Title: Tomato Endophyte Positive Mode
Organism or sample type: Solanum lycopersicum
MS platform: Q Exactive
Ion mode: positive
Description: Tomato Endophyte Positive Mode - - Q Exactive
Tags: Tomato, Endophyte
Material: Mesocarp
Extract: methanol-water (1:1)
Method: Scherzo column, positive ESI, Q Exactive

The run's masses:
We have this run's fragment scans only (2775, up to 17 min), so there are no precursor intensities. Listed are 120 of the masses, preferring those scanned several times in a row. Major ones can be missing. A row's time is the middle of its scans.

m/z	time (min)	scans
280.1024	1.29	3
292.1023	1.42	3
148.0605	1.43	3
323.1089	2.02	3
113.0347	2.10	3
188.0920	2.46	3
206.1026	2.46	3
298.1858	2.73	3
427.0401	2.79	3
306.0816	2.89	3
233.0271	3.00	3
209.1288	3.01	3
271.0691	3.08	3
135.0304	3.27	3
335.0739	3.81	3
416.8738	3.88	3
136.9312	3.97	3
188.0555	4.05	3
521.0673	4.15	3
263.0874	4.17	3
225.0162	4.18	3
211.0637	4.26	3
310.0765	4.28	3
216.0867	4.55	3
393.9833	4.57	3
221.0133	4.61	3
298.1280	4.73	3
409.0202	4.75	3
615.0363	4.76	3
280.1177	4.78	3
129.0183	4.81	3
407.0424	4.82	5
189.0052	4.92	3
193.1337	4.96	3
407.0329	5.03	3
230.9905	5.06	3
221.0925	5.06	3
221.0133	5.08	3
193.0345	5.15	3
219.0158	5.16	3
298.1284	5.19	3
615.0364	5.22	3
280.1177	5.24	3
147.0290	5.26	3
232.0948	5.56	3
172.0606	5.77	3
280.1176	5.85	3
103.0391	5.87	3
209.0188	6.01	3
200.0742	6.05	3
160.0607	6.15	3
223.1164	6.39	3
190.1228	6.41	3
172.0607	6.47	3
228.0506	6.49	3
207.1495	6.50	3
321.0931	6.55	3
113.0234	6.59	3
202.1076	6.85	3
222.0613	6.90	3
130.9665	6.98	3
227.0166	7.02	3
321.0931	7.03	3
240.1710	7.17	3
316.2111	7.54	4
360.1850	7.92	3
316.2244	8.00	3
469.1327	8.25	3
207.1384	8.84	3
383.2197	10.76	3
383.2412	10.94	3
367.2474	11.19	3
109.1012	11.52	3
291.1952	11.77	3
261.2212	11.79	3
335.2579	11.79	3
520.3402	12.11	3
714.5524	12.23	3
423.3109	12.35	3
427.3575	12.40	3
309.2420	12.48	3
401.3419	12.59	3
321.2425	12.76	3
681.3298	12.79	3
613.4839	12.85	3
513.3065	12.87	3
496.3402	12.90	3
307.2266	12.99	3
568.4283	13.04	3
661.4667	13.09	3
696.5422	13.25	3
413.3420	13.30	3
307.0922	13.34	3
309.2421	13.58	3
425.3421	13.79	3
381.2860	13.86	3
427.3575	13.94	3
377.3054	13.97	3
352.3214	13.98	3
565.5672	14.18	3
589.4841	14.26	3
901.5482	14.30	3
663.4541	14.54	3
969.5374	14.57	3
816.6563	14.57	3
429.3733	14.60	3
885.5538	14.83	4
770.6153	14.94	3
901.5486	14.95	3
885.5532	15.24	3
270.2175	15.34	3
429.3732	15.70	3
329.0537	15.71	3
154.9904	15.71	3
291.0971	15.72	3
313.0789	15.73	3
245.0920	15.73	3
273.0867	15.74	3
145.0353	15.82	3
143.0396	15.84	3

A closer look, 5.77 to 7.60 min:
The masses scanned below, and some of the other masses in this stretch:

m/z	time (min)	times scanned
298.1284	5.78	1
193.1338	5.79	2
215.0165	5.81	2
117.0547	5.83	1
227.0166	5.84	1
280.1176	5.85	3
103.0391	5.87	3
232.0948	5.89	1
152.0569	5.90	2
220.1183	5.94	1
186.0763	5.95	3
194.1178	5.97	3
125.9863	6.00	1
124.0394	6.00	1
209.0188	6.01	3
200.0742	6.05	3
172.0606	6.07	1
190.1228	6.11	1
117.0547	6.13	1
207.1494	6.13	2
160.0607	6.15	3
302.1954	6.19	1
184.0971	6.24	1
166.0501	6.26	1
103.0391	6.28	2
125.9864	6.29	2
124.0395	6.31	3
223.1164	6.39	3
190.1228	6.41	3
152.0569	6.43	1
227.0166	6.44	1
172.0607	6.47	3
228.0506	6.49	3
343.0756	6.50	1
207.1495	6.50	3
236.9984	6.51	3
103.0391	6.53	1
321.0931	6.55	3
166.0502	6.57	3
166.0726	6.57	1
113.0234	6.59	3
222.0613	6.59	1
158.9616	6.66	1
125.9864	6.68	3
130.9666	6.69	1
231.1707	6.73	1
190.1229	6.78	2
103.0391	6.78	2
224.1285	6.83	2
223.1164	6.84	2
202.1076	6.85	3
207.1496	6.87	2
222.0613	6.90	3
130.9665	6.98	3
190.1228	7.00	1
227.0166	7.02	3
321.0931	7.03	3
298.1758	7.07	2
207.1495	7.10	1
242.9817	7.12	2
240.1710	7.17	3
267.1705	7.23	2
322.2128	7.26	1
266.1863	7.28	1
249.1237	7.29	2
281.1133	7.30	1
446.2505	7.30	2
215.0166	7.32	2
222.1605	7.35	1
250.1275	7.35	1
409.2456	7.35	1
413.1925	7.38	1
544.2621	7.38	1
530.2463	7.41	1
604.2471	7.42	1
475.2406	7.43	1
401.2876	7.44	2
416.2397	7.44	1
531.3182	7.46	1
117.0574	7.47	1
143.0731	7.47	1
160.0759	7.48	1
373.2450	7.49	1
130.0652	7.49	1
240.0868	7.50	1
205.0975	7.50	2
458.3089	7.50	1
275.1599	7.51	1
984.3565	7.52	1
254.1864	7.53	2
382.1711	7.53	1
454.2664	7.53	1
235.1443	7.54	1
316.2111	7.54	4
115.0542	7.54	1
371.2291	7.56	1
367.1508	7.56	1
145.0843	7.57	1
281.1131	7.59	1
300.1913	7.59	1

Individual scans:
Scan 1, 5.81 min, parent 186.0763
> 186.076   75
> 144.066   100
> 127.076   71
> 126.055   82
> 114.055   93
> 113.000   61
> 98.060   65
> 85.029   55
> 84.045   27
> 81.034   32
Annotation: The ion is C8H12NO4+. Confidence 1.00.
Peak formulas, by exact mass: 81.034 = C5H5O+; 84.045 = C4H6NO+; 85.029 = C4H5O2+; 98.060 = C5H8NO+; 114.055 = C5H8NO2+; 126.055 = C6H8NO2+; 127.076 = C7H11O2+; 144.066 = C6H10NO3+; 186.076 = C8H12NO4+ (precursor)

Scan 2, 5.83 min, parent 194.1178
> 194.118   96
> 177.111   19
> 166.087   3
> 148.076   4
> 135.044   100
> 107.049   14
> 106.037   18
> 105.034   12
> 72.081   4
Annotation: The ion is C11H16NO2+. Confidence 0.99.
Peak formulas, by exact mass: 72.081 = C4H10N+; 105.034 = C7H5O+; 107.049 = C7H7O+; 135.044 = C8H7O2+; 194.118 = C11H16NO2+ (precursor)

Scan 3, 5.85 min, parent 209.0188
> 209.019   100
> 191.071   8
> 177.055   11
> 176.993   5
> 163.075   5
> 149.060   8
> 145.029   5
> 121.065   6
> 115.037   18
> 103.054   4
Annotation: The ion is C4H11NaO6P+. This scan alone may not settle the call.

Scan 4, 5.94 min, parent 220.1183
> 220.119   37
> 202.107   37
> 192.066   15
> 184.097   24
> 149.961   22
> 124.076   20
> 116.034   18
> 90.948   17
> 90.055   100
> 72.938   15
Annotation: [M+H]+ of C9H17NO5; best candidate, uncertain: pantothenic acid, CC(C)(CO)C(O)C(=O)NCCC(=O)O. Confidence 0.56.
Possible structures for C9H17NO5 [M+H]+ (probability): pantothenic acid, CC(C)(CO)C(O)C(=O)NCCC(=O)O (0.56); other (0.44)
Peak formulas, by exact mass: 90.055 = C3H8NO2+; 116.034 = C4H6NO3+; 124.076 = C7H10NO+; 184.097 = C9H14NO3+; 202.107 = C9H16NO4+; 220.119 = C9H18NO5+ (precursor)

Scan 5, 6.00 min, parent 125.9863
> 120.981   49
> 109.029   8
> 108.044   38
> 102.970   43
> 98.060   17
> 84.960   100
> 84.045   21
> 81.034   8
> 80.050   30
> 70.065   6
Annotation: Probably not a sample metabolite as such: calcium adduct ion, CaC3H4NO2+. Confidence 0.65.

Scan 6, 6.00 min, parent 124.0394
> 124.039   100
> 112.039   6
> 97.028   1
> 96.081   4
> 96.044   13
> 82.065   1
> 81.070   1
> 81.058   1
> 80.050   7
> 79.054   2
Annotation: Likely formula C6H5NO2 ([M+H]+, ion C6H6NO2+). Confidence 0.78.
Peak formulas, by exact mass: 80.050 = C5H6N+; 96.044 = C5H6NO+; 97.028 = C5H5O2+; 124.039 = C6H6NO2+ (precursor)

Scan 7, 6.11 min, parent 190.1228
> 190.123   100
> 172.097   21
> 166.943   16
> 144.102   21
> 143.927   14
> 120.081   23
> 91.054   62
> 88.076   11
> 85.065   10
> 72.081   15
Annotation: Best ion formula, uncertain: C12H16NO+. Confidence 0.78.
Peak formulas, by exact mass: 72.081 = C4H10N+; 85.065 = C5H9O+; 88.076 = C4H10NO+; 91.054 = C7H7+; 120.081 = C8H10N+; 190.123 = C12H16NO+ (precursor)

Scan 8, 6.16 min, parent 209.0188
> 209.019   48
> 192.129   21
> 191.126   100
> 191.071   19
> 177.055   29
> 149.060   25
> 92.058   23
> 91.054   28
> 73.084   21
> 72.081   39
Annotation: The ion is C4H11NaO6P+. This scan alone may not settle the call. Much of the strong signal is not assigned to this ion.

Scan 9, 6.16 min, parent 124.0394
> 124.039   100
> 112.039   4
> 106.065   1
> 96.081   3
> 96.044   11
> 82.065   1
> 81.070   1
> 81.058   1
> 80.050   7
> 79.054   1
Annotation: Likely formula C6H5NO2 ([M+H]+, ion C6H6NO2+). Confidence 0.77.
Peak formulas, by exact mass: 80.050 = C5H6N+; 96.044 = C5H6NO+; 124.039 = C6H6NO2+ (precursor)

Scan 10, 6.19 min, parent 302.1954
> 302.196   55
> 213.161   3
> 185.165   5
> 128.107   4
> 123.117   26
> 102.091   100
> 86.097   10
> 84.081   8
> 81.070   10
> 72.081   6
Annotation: [M+H]+ of C15H27NO5; best candidate, uncertain: CC1(C)CC(OC(=O)CCC(=O)O)CC(C)(C)N1CCO. Confidence 0.64.
Possible structures for C15H27NO5 [M+H]+ (probability): CC1(C)CC(OC(=O)CCC(=O)O)CC(C)(C)N1CCO (0.64); CC1(C)CC(O)CC(C)(C)N1CCOC(=O)CCC(=O)O (0.05); CCON1C(C)(C)CC(OC(=O)CCC(=O)O)CC1(C)C (0.04); CC(O)N1C(C)(C)CC(OC(=O)CCC(=O)O)CC1(C)C (0.03); other (0.24)
Peak formulas, by exact mass: 72.081 = C4H10N+; 81.070 = C6H9+; 84.081 = C5H10N+; 86.097 = C5H12N+; 102.091 = C5H12NO+; 123.117 = C9H15+; 128.107 = C7H14NO+; 302.196 = C15H28NO5+ (precursor)

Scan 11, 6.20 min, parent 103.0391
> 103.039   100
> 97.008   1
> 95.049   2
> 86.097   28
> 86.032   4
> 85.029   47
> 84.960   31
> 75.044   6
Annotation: Neutral losses: H2O to 85.029, CO to 75.044. By mass alone: 85.029 C4H5O2+, 75.044 C3H7O2+.

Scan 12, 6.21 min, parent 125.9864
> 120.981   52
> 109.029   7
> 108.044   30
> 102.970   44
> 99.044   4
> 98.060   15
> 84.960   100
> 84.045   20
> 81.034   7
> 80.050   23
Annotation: Probably not a sample metabolite as such: calcium adduct ion, CaC3H4NO2+. Confidence 0.65.

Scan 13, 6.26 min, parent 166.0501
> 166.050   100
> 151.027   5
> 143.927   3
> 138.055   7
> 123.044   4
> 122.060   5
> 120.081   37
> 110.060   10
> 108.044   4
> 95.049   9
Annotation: Likely formula C8H7NO3 ([M+H]+, ion C8H8NO3+). Confidence 0.86.
Possible structures for C8H7NO3 [M+H]+ (probability): Coixol, COc1ccc2nc(O)oc2c1 (0.45); 5-methoxy-3H-1,3-benzoxazol-2-one, COc1ccc2oc(=O)[nH]c2c1 (0.11); other (0.44)
Peak formulas, by exact mass: 95.049 = C6H7O+; 108.044 = C6H6NO+; 110.060 = C6H8NO+; 122.060 = C7H8NO+; 123.044 = C7H7O2+; 138.055 = C7H8NO2+; 151.027 = C7H5NO3+•; 166.050 = C8H8NO3+ (precursor)

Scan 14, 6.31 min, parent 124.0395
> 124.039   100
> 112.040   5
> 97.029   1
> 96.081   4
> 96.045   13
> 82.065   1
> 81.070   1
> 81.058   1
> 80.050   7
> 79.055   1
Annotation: Likely formula C6H5NO2 ([M+H]+, ion C6H6NO2+). Confidence 0.78.
Peak formulas, by exact mass: 80.050 = C5H6N+; 96.045 = C5H6NO+; 97.029 = C5H5O2+; 124.039 = C6H6NO2+ (precursor)

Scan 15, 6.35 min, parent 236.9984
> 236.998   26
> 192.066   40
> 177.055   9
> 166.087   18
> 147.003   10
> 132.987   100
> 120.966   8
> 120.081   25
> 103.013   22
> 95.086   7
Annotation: No annotation.

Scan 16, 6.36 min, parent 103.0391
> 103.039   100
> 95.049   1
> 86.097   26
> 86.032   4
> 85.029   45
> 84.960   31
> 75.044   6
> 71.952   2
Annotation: Neutral losses: H2O to 85.029, CO to 75.044. By mass alone: 85.029 C4H5O2+, 75.044 C3H7O2+.

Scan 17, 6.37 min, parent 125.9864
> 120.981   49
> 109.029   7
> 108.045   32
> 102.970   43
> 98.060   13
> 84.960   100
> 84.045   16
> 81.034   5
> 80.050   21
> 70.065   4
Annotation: Probably not a sample metabolite as such: calcium adduct ion, CaC3H4NO2+. Confidence 0.65.

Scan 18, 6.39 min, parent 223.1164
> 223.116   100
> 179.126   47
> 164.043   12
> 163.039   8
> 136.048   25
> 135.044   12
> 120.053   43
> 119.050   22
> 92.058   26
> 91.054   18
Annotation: The ion is C12H16NO3+. What was isolated is the M+1 isotope of that ion.

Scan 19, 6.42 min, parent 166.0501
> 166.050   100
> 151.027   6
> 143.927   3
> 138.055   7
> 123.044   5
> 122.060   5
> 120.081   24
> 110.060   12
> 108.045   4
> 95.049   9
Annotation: Likely formula C8H7NO3 ([M+H]+, ion C8H8NO3+). Confidence 0.86.
Possible structures for C8H7NO3 [M+H]+ (probability): Coixol, COc1ccc2nc(O)oc2c1 (0.45); 5-methoxy-3H-1,3-benzoxazol-2-one, COc1ccc2oc(=O)[nH]c2c1 (0.11); other (0.44)
Peak formulas, by exact mass: 95.049 = C6H7O+; 108.045 = C6H6NO+; 110.060 = C6H8NO+; 122.060 = C7H8NO+; 123.044 = C7H7O2+; 138.055 = C7H8NO2+; 151.027 = C7H5NO3+•; 166.050 = C8H8NO3+ (precursor)

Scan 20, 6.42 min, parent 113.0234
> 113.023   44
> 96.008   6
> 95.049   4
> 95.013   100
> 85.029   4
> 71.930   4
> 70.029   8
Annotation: [M+H]+ of C5H4O3; a weak lead is 2-Furoic acid, O=C(O)c1ccco1 or something close to it. Confidence 0.53. Likely class: Furans.
Possible structures for C5H4O3 [M+H]+ (probability): 2-Furoic acid, O=C(O)c1ccco1 (0.42); 3-Furoic acid, O=C(O)c1ccoc1 (0.03); other (0.55)
Peak formulas, by exact mass: 85.029 = C4H5O2+; 95.013 = C5H3O2+; 113.023 = C5H5O3+ (precursor)

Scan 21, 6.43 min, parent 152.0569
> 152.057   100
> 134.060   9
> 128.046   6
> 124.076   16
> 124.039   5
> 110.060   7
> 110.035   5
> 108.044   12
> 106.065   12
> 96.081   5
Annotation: The ion is C5H6N5O+.

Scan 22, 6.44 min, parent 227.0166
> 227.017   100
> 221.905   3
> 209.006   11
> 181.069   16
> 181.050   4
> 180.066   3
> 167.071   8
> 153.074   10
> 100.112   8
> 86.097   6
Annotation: Neutral losses: H2O to 209.006.

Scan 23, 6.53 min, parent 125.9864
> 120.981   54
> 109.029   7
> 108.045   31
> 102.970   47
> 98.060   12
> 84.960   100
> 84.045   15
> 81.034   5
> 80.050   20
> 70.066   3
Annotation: Probably not a sample metabolite as such: calcium adduct ion, CaC3H4NO2+. Confidence 0.65.

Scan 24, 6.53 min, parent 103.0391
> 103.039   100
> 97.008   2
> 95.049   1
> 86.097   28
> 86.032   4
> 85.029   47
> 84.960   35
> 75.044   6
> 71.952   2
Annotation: Neutral losses: H2O to 85.029, CO to 75.044. By mass alone: 85.029 C4H5O2+, 75.044 C3H7O2+.

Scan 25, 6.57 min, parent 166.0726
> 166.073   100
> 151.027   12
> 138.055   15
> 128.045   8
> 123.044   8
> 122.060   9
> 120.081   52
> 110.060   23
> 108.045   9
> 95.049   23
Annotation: Likely formula C6H7N5O ([M+H]+, ion C6H8N5O+).

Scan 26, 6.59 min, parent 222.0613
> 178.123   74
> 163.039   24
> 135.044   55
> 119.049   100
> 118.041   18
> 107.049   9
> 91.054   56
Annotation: Best ion formula, uncertain: C7H12NO7+. Another ion of the same compound would help confirm this. Much of the strong signal is not assigned to this ion.

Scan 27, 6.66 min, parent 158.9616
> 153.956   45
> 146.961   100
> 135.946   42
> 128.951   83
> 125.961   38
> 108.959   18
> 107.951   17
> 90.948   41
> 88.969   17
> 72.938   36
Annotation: Reads as salt cluster ion. Confidence 0.80.

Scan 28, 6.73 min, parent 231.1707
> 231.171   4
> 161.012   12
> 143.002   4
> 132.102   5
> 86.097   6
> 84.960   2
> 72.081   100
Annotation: Best ion formula, uncertain: C11H23N2O3+. Another ion of the same compound would help confirm this. Confidence 0.67.
Peak formulas, by exact mass: 72.081 = C4H10N+; 86.097 = C5H12N+; 132.102 = C6H14NO2+; 231.171 = C11H23N2O3+ (precursor)

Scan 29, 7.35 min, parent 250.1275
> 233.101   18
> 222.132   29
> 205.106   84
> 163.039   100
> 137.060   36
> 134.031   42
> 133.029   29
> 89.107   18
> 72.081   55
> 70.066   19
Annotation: Best ion formula, uncertain: C13H17N2O3+. What was isolated is the M+1 isotope of that ion. Confidence 0.77.

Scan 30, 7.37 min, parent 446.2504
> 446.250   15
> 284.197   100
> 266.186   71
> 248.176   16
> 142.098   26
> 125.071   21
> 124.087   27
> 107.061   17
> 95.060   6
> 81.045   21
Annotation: Likely formula C20H35N3O8 ([M+H]+, ion C20H36N3O8+). Confidence 0.79.
Peak formulas, by exact mass: 81.045 = C4H5N2+; 95.060 = C5H7N2+; 107.061 = C6H7N2+; 124.087 = C6H10N3+; 125.071 = C6H9N2O+; 142.098 = C6H12N3O+; 248.176 = C14H22N3O+; 266.186 = C14H24N3O2+; 284.197 = C14H26N3O3+; 446.250 = C20H36N3O8+ (precursor)

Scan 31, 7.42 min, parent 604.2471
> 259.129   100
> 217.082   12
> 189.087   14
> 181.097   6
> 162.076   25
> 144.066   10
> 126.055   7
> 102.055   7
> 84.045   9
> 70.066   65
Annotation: By mass alone: 144.066 C6H10NO3+, 126.055 C6H8NO2+, 102.055 C4H8NO2+, 84.045 C4H6NO+, 70.066 C4H8N+.

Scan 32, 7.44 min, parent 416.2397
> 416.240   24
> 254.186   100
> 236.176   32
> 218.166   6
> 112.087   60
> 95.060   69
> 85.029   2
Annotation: Likely formula C19H33N3O7 ([M+H]+, ion C19H34N3O7+). Confidence 0.80.
Peak formulas, by exact mass: 95.060 = C5H7N2+; 112.087 = C5H10N3+; 218.166 = C13H20N3+; 236.176 = C13H22N3O+; 254.186 = C13H24N3O2+; 416.240 = C19H34N3O7+ (precursor)

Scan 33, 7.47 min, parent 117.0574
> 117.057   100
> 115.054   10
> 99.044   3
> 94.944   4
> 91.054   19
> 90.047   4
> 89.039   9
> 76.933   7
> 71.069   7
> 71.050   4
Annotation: Neutral losses: HCN to 90.047. By mass alone: 89.039 C7H5+.

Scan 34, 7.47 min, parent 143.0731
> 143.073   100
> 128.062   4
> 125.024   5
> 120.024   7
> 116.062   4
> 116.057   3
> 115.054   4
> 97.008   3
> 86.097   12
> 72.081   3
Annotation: Neutral losses: HCN to 116.062. By mass alone: 115.054 C9H7+.

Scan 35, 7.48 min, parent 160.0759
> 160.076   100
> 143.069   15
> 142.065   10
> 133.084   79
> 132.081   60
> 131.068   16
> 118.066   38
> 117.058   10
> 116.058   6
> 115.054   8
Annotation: Likely formula C10H9NO ([M+H]+, ion C10H10NO+). Confidence 0.93. Likely class: Indoles and derivatives.
Possible structures for C10H9NO [M+H]+ (probability): Indole-3-acetaldehyde, O=CCc1c[nH]c2ccccc12 (0.28); other (0.72)
Peak formulas, by exact mass: 115.054 = C9H7+; 117.058 = C8H7N+•; 118.066 = C8H8N+; 132.081 = C9H10N+; 142.065 = C10H8N+; 160.076 = C10H10NO+ (precursor)

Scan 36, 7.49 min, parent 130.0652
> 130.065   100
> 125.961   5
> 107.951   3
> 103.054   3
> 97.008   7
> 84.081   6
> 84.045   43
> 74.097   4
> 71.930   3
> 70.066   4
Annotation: The ion is C9H8N+. This scan alone may not settle the call.

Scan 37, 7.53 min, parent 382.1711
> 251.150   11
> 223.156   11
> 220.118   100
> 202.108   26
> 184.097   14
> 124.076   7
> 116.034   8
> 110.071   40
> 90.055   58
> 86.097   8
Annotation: [M+H]+ of C15H27NO10; a weak lead is CC(C)(COC1OC(CO)C(O)C(O)C1O)C(O)C(=O)NCCC(=O)O or something close to it. Confidence 0.56. Likely class: Fatty Acyls.
Peak formulas, by exact mass: 86.097 = C5H12N+; 90.055 = C3H8NO2+; 116.034 = C4H6NO3+; 124.076 = C7H10NO+; 184.097 = C9H14NO3+; 202.108 = C9H16NO4+; 220.118 = C9H18NO5+; 251.150 = C11H23O6+

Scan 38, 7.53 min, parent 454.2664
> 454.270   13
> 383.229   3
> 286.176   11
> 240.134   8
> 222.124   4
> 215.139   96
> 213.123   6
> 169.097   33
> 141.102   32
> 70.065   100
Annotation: Likely CC(N)C(=O)N1CCCC1C(=O)NC(C)C(=O)N1CCCC1C(=O)NC(C(=O)O)C(C)C or a close isomer (C21H35N5O6, [M+H]+). Confidence 0.75. Likely class: Polypeptides.
Peak formulas, by exact mass: 70.065 = C4H8N+; 141.102 = C7H13N2O+; 169.097 = C8H13N2O2+; 213.123 = C10H17N2O3+; 215.139 = C10H19N2O3+; 222.124 = C11H16N3O2+; 240.134 = C11H18N3O3+; 286.176 = C13H24N3O4+; 454.270 = C21H36N5O6+ (precursor)

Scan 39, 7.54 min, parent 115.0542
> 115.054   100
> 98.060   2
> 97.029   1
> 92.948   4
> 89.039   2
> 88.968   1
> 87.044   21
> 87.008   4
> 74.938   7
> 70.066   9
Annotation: By mass alone: 89.039 C7H5+.

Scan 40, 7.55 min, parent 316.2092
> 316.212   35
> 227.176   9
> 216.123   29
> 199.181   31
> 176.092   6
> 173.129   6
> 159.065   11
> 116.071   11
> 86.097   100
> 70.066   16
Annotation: By mass alone: 116.071 C5H10NO2+, 86.097 C5H12N+, 70.066 C4H8N+.

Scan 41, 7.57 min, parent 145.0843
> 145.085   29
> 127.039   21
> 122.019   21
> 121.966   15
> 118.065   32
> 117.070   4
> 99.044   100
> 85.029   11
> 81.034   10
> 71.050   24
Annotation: Best ion formula, uncertain: C10H10N+. What was isolated is the M+1 isotope of that ion.

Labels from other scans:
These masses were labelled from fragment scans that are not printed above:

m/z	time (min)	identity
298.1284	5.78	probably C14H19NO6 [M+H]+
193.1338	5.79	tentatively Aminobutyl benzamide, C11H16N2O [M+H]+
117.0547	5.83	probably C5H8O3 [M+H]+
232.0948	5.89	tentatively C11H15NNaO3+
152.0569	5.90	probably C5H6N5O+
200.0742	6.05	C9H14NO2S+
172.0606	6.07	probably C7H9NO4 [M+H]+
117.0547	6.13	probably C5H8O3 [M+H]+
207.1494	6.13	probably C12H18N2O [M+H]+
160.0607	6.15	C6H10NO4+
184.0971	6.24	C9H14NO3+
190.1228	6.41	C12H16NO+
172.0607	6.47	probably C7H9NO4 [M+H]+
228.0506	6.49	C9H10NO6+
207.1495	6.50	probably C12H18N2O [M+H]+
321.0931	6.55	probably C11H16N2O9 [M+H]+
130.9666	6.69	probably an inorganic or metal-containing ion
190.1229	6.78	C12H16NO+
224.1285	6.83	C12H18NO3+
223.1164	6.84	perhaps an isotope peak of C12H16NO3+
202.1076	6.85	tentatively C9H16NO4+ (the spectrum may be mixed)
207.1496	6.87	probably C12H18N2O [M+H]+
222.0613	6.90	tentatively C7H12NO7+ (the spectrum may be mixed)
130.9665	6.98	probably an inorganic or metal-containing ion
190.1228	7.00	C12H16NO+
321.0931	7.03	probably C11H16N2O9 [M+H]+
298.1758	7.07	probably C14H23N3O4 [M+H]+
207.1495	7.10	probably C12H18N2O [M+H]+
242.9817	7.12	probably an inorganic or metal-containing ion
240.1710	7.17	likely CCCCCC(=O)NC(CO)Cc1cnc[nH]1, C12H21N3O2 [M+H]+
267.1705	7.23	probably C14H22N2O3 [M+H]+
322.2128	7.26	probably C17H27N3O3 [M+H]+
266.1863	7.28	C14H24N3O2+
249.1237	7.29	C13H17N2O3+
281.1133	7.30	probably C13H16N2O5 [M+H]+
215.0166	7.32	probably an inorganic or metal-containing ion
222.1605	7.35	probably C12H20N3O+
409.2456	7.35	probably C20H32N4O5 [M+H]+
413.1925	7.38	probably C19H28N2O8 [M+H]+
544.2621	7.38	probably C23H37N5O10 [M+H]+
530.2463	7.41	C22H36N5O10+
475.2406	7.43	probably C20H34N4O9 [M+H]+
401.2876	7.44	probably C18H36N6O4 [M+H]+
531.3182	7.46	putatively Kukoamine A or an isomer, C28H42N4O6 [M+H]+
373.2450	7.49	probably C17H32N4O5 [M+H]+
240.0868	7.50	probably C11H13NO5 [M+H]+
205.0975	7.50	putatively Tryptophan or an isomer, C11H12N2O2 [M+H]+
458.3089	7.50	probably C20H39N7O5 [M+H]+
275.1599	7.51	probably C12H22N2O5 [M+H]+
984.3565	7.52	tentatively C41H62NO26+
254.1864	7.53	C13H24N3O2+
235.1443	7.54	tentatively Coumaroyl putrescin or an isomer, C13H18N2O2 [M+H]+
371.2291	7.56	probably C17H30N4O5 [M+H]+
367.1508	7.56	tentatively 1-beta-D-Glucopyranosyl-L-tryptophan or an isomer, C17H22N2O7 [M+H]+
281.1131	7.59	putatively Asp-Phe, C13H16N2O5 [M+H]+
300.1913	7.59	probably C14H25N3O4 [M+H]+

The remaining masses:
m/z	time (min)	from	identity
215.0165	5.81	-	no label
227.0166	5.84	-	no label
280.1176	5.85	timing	probably [M+H-H2O]+ of the molecule that gives 298.1284 (C14H19NO6)
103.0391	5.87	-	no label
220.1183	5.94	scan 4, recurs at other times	tentatively pantothenic acid, C9H17NO5 [M+H]+ (perhaps background, or a peak's tail)
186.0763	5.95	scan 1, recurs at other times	C8H12NO4+ (perhaps background, or a peak's tail)
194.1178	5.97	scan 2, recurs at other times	C11H16NO2+ (perhaps background, or a peak's tail)
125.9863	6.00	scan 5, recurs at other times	probably a calcium adduct ion (perhaps background, or a peak's tail)
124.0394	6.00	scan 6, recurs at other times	probably C6H5NO2 [M+H]+ (perhaps background, or a peak's tail)
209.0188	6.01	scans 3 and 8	probably C4H11NaO6P+
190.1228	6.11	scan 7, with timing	probably [M+H-NH3]+ of the molecule that gives 207.1494 (C12H18N2O)
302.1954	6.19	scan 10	tentatively CC1(C)CC(OC(=O)CCC(=O)O)CC(C)(C)N1CCO, C15H27NO5 [M+H]+, usually a lab contaminant
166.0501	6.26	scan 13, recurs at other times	probably C8H7NO3 [M+H]+ (perhaps background, or a peak's tail)
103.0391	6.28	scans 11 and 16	no label
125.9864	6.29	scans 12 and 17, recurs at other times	probably a calcium adduct ion (perhaps background, or a peak's tail)
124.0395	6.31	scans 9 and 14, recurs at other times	probably C6H5NO2 [M+H]+ (perhaps background, or a peak's tail)
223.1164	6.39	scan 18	perhaps an isotope peak of C12H16NO3+
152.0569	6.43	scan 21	probably C5H6N5O+
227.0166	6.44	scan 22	no label
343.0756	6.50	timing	probably [M+Na]+ of the molecule that gives 321.0931 (C11H16N2O9)
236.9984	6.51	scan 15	no label
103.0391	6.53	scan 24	no label
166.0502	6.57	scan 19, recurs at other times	probably C8H7NO3 [M+H]+ (perhaps background, or a peak's tail)
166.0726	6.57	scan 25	probably C6H7N5O [M+H]+
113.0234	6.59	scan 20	tentatively 2-Furoic acid or an isomer, C5H4O3 [M+H]+
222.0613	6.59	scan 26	tentatively C7H12NO7+ (the spectrum may be mixed)
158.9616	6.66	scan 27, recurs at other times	probably a salt cluster ion (perhaps background, or a peak's tail)
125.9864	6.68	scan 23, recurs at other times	probably a calcium adduct ion (perhaps background, or a peak's tail)
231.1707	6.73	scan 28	tentatively C11H23N2O3+
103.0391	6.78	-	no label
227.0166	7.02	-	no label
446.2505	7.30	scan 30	probably C20H35N3O8 [M+H]+
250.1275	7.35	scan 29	perhaps an isotope peak of C13H17N2O3+
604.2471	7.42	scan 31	no label
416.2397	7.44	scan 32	probably C19H33N3O7 [M+H]+
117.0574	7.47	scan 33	no label
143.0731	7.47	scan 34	no label
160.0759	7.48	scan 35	probably C10H9NO [M+H]+
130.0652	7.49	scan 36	probably C9H8N+
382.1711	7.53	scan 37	tentatively CC(C)(COC1OC(CO)C(O)C(O)C1O)C(O)C(=O)NCCC(=O)O or an isomer, C15H27NO10 [M+H]+
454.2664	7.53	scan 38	likely CC(N)C(=O)N1CCCC1C(=O)NC(C)C(=O)N1CCCC1C(=O)NC(C(=O)O)C(C)C or an isomer, C21H35N5O6 [M+H]+
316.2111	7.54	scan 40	no label
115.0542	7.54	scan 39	no label
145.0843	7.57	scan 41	perhaps an isotope peak of C10H10N+

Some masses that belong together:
- At 5.78 min, 2 masses probably come from one molecule, C14H19NO6: 298.1284 [M+H]+ and 280.1176 [M+H-H2O]+.
- At 6.13 min, 2 masses probably come from one molecule, C12H18N2O: 207.1494 [M+H]+ and 190.1228 [M+H-NH3]+.
- At 6.55 min, 2 masses probably come from one molecule, C11H16N2O9: 321.0931 [M+H]+ and 343.0756 [M+Na]+.